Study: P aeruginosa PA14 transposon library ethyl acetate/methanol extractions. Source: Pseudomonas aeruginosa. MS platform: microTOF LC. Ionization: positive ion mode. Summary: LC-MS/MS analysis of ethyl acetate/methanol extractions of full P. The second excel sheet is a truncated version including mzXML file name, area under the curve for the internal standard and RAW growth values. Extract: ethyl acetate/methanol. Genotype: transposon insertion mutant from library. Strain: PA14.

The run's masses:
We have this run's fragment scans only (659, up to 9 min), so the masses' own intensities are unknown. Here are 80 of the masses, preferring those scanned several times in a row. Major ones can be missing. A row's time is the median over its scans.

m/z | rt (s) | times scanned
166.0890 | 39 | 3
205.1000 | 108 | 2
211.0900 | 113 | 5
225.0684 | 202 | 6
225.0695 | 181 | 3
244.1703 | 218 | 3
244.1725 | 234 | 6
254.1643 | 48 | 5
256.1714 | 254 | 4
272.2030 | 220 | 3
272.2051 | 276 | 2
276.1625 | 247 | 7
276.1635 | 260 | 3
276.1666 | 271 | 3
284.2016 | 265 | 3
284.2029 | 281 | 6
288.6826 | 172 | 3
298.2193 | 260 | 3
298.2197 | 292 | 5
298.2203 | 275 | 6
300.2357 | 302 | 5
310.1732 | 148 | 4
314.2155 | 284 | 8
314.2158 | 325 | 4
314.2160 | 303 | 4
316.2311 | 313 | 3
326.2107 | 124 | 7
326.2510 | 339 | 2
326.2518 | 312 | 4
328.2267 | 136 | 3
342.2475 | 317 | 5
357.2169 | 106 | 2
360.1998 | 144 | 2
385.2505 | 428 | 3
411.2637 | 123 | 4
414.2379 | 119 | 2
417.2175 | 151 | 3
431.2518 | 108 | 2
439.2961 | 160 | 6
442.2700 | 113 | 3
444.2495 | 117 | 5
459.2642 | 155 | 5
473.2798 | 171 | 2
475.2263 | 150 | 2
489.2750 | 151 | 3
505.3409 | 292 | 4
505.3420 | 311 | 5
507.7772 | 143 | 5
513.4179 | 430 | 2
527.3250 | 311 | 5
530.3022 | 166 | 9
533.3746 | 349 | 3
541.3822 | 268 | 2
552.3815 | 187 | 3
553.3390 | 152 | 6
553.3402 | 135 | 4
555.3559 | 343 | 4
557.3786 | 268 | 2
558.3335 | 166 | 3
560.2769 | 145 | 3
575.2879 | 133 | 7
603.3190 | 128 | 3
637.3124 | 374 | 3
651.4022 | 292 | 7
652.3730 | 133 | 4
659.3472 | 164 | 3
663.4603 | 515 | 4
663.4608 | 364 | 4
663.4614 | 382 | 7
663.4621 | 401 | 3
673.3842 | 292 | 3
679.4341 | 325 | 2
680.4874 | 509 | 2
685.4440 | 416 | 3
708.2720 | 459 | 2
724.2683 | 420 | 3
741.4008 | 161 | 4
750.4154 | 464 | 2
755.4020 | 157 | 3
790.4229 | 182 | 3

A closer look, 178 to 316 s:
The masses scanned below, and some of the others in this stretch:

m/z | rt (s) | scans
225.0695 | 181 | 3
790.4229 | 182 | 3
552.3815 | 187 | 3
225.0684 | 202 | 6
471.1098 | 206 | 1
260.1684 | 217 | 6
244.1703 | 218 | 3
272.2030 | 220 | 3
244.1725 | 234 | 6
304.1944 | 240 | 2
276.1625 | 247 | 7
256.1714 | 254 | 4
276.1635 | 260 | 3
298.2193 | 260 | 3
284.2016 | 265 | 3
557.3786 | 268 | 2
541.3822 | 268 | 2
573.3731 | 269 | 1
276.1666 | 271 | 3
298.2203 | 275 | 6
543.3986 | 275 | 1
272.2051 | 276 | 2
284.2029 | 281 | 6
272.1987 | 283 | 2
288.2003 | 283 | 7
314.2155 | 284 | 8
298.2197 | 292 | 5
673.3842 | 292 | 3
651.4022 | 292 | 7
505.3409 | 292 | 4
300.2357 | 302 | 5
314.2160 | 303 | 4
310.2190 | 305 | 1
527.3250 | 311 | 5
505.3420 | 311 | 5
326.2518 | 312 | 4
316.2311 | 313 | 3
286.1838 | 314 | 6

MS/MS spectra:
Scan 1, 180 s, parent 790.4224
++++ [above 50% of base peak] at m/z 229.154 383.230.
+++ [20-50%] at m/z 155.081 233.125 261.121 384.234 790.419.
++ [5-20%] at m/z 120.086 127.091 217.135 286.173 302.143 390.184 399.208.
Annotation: C41H56N7O9+; most likely C41H55N7O9 as [M+H]+. No structure assigned. A better scan would help confirm this. Estimated probability 0.75.
Ranked candidates for C41H55N7O9 [M+H]+:
  CCC(C)C(NC(=O)C1CCCN1C(=O)CNC(=O)C1CCCN1C(=O)C(Cc1ccccc1)NC(=O)C1CCCN1C(=O)C(N)Cc1ccc(O)cc1)C(=O)O 44%
  none of these 56%
Peaks:
  155.081 C7H11N2O2+
  217.135 C13H17N2O+
  229.154 C11H21N2O3+
  233.125 C8H17N4O4+
  790.419 precursor

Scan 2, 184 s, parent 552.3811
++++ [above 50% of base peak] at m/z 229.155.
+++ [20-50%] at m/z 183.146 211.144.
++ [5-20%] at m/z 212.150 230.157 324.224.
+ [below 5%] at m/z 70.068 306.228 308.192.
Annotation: C28H50N5O6+; most likely C28H49N5O6 as [M+H]+. No structure assigned. Estimated probability 0.78.
Ranked candidates for C28H49N5O6 [M+H]+:
  CC(C)CC(N)C(=O)N1CCCC1C(=O)NC(CC(C)C)C(=O)N1CCCC1C(=O)NC(CC(C)C)C(=O)O 15%
  CCC(C)C(N)C(=O)N1CCCC1C(=O)NC(C(=O)N1CCCC1C(=O)NC(C(=O)O)C(C)CC)C(C)CC (in silico) 3%
  none of these 82%
Peaks:
  211.144 C11H19N2O2+
  229.155 C11H21N2O3+
  308.192 C11H26N5O5+
  324.224 C12H30N5O5+

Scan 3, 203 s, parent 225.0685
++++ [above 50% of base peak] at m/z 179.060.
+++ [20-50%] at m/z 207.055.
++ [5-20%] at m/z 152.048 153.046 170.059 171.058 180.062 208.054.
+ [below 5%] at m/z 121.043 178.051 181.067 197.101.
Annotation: Best structure, with high confidence: phenazine-1-carboxylic acid, O=C(O)c1cccc2nc3ccccc3nc12 (C13H8N2O2, [M+H]+). Estimated probability 0.99. Likely class: Diazanaphthalenes.
Ranked candidates for C13H8N2O2 [M+H]+:
  phenazine-1-carboxylic acid, O=C(O)c1cccc2nc3ccccc3nc12 99%
  none of these 1%
Peaks:
  152.048 C11H6N+ loss of C2H3NO2
  170.059 C11H8NO+ loss of C2HNO
  179.060 C12H7N2+ loss of CH2O2
  207.055 C13H7N2O+ loss of H2O

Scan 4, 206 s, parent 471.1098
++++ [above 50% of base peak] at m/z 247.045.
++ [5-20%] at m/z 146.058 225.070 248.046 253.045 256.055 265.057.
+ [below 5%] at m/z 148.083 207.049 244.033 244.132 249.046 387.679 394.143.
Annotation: Appears at about the same time as scan 3, and the two masses fit one molecule, C13H8N2O2, as [M+H]+ there and [2M+Na]+ here. So this ion is probably C26H16N4NaO4+.

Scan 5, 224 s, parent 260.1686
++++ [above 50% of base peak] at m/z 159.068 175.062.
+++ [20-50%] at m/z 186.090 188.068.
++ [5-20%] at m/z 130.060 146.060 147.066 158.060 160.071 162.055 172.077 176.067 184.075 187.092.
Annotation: Probably not a sample metabolite as such: calcium adduct ion, CaC15H26N+. Estimated probability 0.82.

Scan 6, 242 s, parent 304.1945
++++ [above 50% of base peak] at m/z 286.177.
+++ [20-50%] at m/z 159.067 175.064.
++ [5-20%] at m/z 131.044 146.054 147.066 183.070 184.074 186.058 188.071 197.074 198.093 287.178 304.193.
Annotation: Ion formula probably C18H26NO3+. A better scan would help confirm this. Estimated probability 0.76.
Peaks:
  188.071 C11H10NO2+
  286.177 C18H24NO2+ loss of H2O

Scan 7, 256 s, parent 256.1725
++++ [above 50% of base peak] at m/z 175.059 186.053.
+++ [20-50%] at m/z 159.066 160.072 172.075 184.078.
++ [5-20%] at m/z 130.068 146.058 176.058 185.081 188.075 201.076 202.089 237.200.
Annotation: Ion formula probably C17H22NO+. Some main peaks are unassigned, so the spectrum may be mixed.

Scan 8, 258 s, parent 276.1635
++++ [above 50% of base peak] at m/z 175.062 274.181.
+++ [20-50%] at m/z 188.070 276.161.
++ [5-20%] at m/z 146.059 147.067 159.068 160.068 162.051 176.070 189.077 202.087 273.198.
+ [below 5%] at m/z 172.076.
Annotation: C16H22NO3+; most likely C16H21NO3 as [M+H]+. No structure assigned. Estimated probability 0.89.
Ranked candidates:
  2-heptyl-1,3-dihydroxyquinolin-4-one, CCCCCCCc1c(O)c(=O)c2ccccc2n1O as [M+H]+ 14%
  1-hydroxy-2-(7-hydroxyheptyl)quinolin-1-ium-4-ol, OCCCCCCCc1cc(O)c2ccccc2[n+]1O as [M+H]+ 11%
  3-hydroxy-2-(7-hydroxyheptyl)-1H-quinolin-4-one, OCCCCCCCc1nc2ccccc2c(O)c1O as [M+H]+ (in silico) 11%
  none of these 64%
Peaks:
  146.059 C9H8NO+
  172.076 C11H10NO+
  176.070 C10H10NO2+
  188.070 C11H10NO2+ loss of C5H12O
  202.087 C12H12NO2+ loss of C4H10O
  276.161 precursor

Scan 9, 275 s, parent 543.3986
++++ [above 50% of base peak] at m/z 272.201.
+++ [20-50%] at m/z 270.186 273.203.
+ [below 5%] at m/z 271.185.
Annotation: Ion formula probably C36H51N2O2+. Estimated probability 0.82.
Peaks:
  270.186 C18H24NO+
  272.201 C18H26NO+

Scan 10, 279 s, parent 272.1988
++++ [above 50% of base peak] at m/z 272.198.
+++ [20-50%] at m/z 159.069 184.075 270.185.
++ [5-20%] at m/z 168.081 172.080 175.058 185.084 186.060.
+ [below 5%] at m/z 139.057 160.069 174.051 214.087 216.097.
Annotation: Probably not a sample metabolite as such: magnesium adduct ion, MgC13H27N3Na+. A better scan would help confirm this. Estimated probability 0.60.

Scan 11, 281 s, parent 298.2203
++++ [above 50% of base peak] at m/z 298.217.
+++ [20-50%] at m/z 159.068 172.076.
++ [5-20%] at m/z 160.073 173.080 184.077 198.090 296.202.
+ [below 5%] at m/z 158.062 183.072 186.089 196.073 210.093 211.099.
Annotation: [M+H]+ of C20H27NO; a weak lead is CCCCCCCCC=CCc1cc(=O)c2ccccc2[nH]1 or something close to it. Estimated probability 0.51.
Peaks:
  172.076 C11H10NO+
  184.077 C12H10NO+
  198.090 C13H12NO+
  298.217 precursor

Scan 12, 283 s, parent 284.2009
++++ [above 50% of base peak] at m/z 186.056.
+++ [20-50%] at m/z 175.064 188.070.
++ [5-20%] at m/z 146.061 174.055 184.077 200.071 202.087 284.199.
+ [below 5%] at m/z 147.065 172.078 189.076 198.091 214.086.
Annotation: Probably not a sample metabolite as such: calcium adduct ion, CaC13H30N3O+. Estimated probability 0.91.

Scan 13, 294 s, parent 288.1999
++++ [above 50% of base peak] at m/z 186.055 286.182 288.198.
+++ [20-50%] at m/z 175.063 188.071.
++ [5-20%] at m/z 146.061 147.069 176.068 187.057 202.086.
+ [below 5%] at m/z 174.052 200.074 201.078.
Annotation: Probably not a sample metabolite as such: calcium adduct ion, CaC17H30N+. Estimated probability 0.56.

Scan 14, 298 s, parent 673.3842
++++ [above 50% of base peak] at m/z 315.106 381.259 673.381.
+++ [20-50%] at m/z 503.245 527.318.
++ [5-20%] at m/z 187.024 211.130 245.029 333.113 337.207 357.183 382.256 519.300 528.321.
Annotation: [M+Na]+ of C32H58O13; a weak lead is Rha-Rha-C10-C10, CCCCCCCC(CC(=O)O)OC(=O)CC(CCCCCCC)OC1OC(C)C(O)C(O)C1OC1OC(C)C(O)C(O)C1O or something close to it. Estimated probability 0.60.
Peaks:
  187.024 C7H7O6+
  211.130 C10H20NaO3+
  381.259 C20H38NaO5+
  527.318 C26H48NaO9+
  673.381 precursor

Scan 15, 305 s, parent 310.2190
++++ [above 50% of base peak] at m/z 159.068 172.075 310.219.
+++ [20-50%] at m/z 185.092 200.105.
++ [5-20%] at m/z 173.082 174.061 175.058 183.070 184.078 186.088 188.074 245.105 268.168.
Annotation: Ion formula probably C21H28NO+. A better scan would help confirm this. Estimated probability 0.68.
Peaks:
  172.075 C11H10NO+
  184.078 C12H10NO+
  200.105 C13H14NO+
  268.168 C18H22NO+ loss of C3H6
  310.219 precursor

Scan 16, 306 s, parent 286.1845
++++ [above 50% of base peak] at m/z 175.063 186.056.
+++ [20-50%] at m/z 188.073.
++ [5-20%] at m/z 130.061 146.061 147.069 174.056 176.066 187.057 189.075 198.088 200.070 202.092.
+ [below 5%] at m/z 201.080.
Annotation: Probably not a sample metabolite as such: calcium adduct ion, CaC15H29NNa+. Estimated probability 0.79.

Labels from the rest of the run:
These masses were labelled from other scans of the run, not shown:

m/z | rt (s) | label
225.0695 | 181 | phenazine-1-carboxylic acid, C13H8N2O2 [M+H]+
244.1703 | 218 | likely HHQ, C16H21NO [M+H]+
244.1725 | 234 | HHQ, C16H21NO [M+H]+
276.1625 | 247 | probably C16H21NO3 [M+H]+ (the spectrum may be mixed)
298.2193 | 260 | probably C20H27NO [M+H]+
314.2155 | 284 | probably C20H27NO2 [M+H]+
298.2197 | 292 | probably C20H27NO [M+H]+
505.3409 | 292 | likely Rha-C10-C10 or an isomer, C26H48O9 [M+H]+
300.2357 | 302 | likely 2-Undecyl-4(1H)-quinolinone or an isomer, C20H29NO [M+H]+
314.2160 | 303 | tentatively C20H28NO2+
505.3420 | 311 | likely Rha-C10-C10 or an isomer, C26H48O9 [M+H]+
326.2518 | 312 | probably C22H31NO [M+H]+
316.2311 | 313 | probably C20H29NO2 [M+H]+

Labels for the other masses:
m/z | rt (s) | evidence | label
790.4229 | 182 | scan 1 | probably C41H55N7O9 [M+H]+
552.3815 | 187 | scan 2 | probably C28H49N5O6 [M+H]+
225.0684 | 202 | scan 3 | phenazine-1-carboxylic acid, C13H8N2O2 [M+H]+
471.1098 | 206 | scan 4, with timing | probably [2M+Na]+ of the molecule that gives 225.0684 (phenazine-1-carboxylic acid)
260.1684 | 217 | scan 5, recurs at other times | probably a calcium adduct ion (perhaps background, or a peak's tail)
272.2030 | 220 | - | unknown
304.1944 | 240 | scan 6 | tentatively C18H26NO3+
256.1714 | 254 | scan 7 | tentatively C17H22NO+ (the spectrum may be mixed)
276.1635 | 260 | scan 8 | probably C16H21NO3 [M+H]+
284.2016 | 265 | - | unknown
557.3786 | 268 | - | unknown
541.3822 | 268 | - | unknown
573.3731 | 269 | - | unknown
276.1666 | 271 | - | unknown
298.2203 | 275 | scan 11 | tentatively CCCCCCCCC=CCc1cc(=O)c2ccccc2[nH]1 or an isomer, C20H27NO [M+H]+
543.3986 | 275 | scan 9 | tentatively C36H51N2O2+
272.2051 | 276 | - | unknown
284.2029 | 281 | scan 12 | probably a calcium adduct ion
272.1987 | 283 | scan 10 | probably a magnesium adduct ion
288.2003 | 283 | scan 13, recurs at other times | probably a calcium adduct ion (perhaps background, or a peak's tail)
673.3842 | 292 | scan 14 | tentatively Rha-Rha-C10-C10 or an isomer, C32H58O13 [M+Na]+
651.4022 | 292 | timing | probably [M+H]+ of the molecule that gives 673.3842 (tentatively Rha-Rha-C10-C10 or an isomer)
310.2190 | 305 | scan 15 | tentatively C21H28NO+
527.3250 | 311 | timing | probably [M+Na]+ of the molecule that gives 505.3420 (likely Rha-C10-C10 or an isomer)
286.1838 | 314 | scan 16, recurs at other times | probably a calcium adduct ion (perhaps background, or a peak's tail)

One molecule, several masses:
- At 202 s, 2 masses probably come from one molecule, phenazine-1-carboxylic acid (C13H8N2O2): 225.0684 [M+H]+ and 471.1098 [2M+Na]+.
- At 292 s, 2 masses probably come from one molecule, tentatively Rha-Rha-C10-C10 or an isomer (C32H58O13): 673.3842 [M+Na]+ and 651.4022 [M+H]+.
- At 311 s, 2 masses probably come from one molecule, likely Rha-C10-C10 or an isomer (C26H48O9): 505.3420 [M+H]+ and 527.3250 [M+Na]+.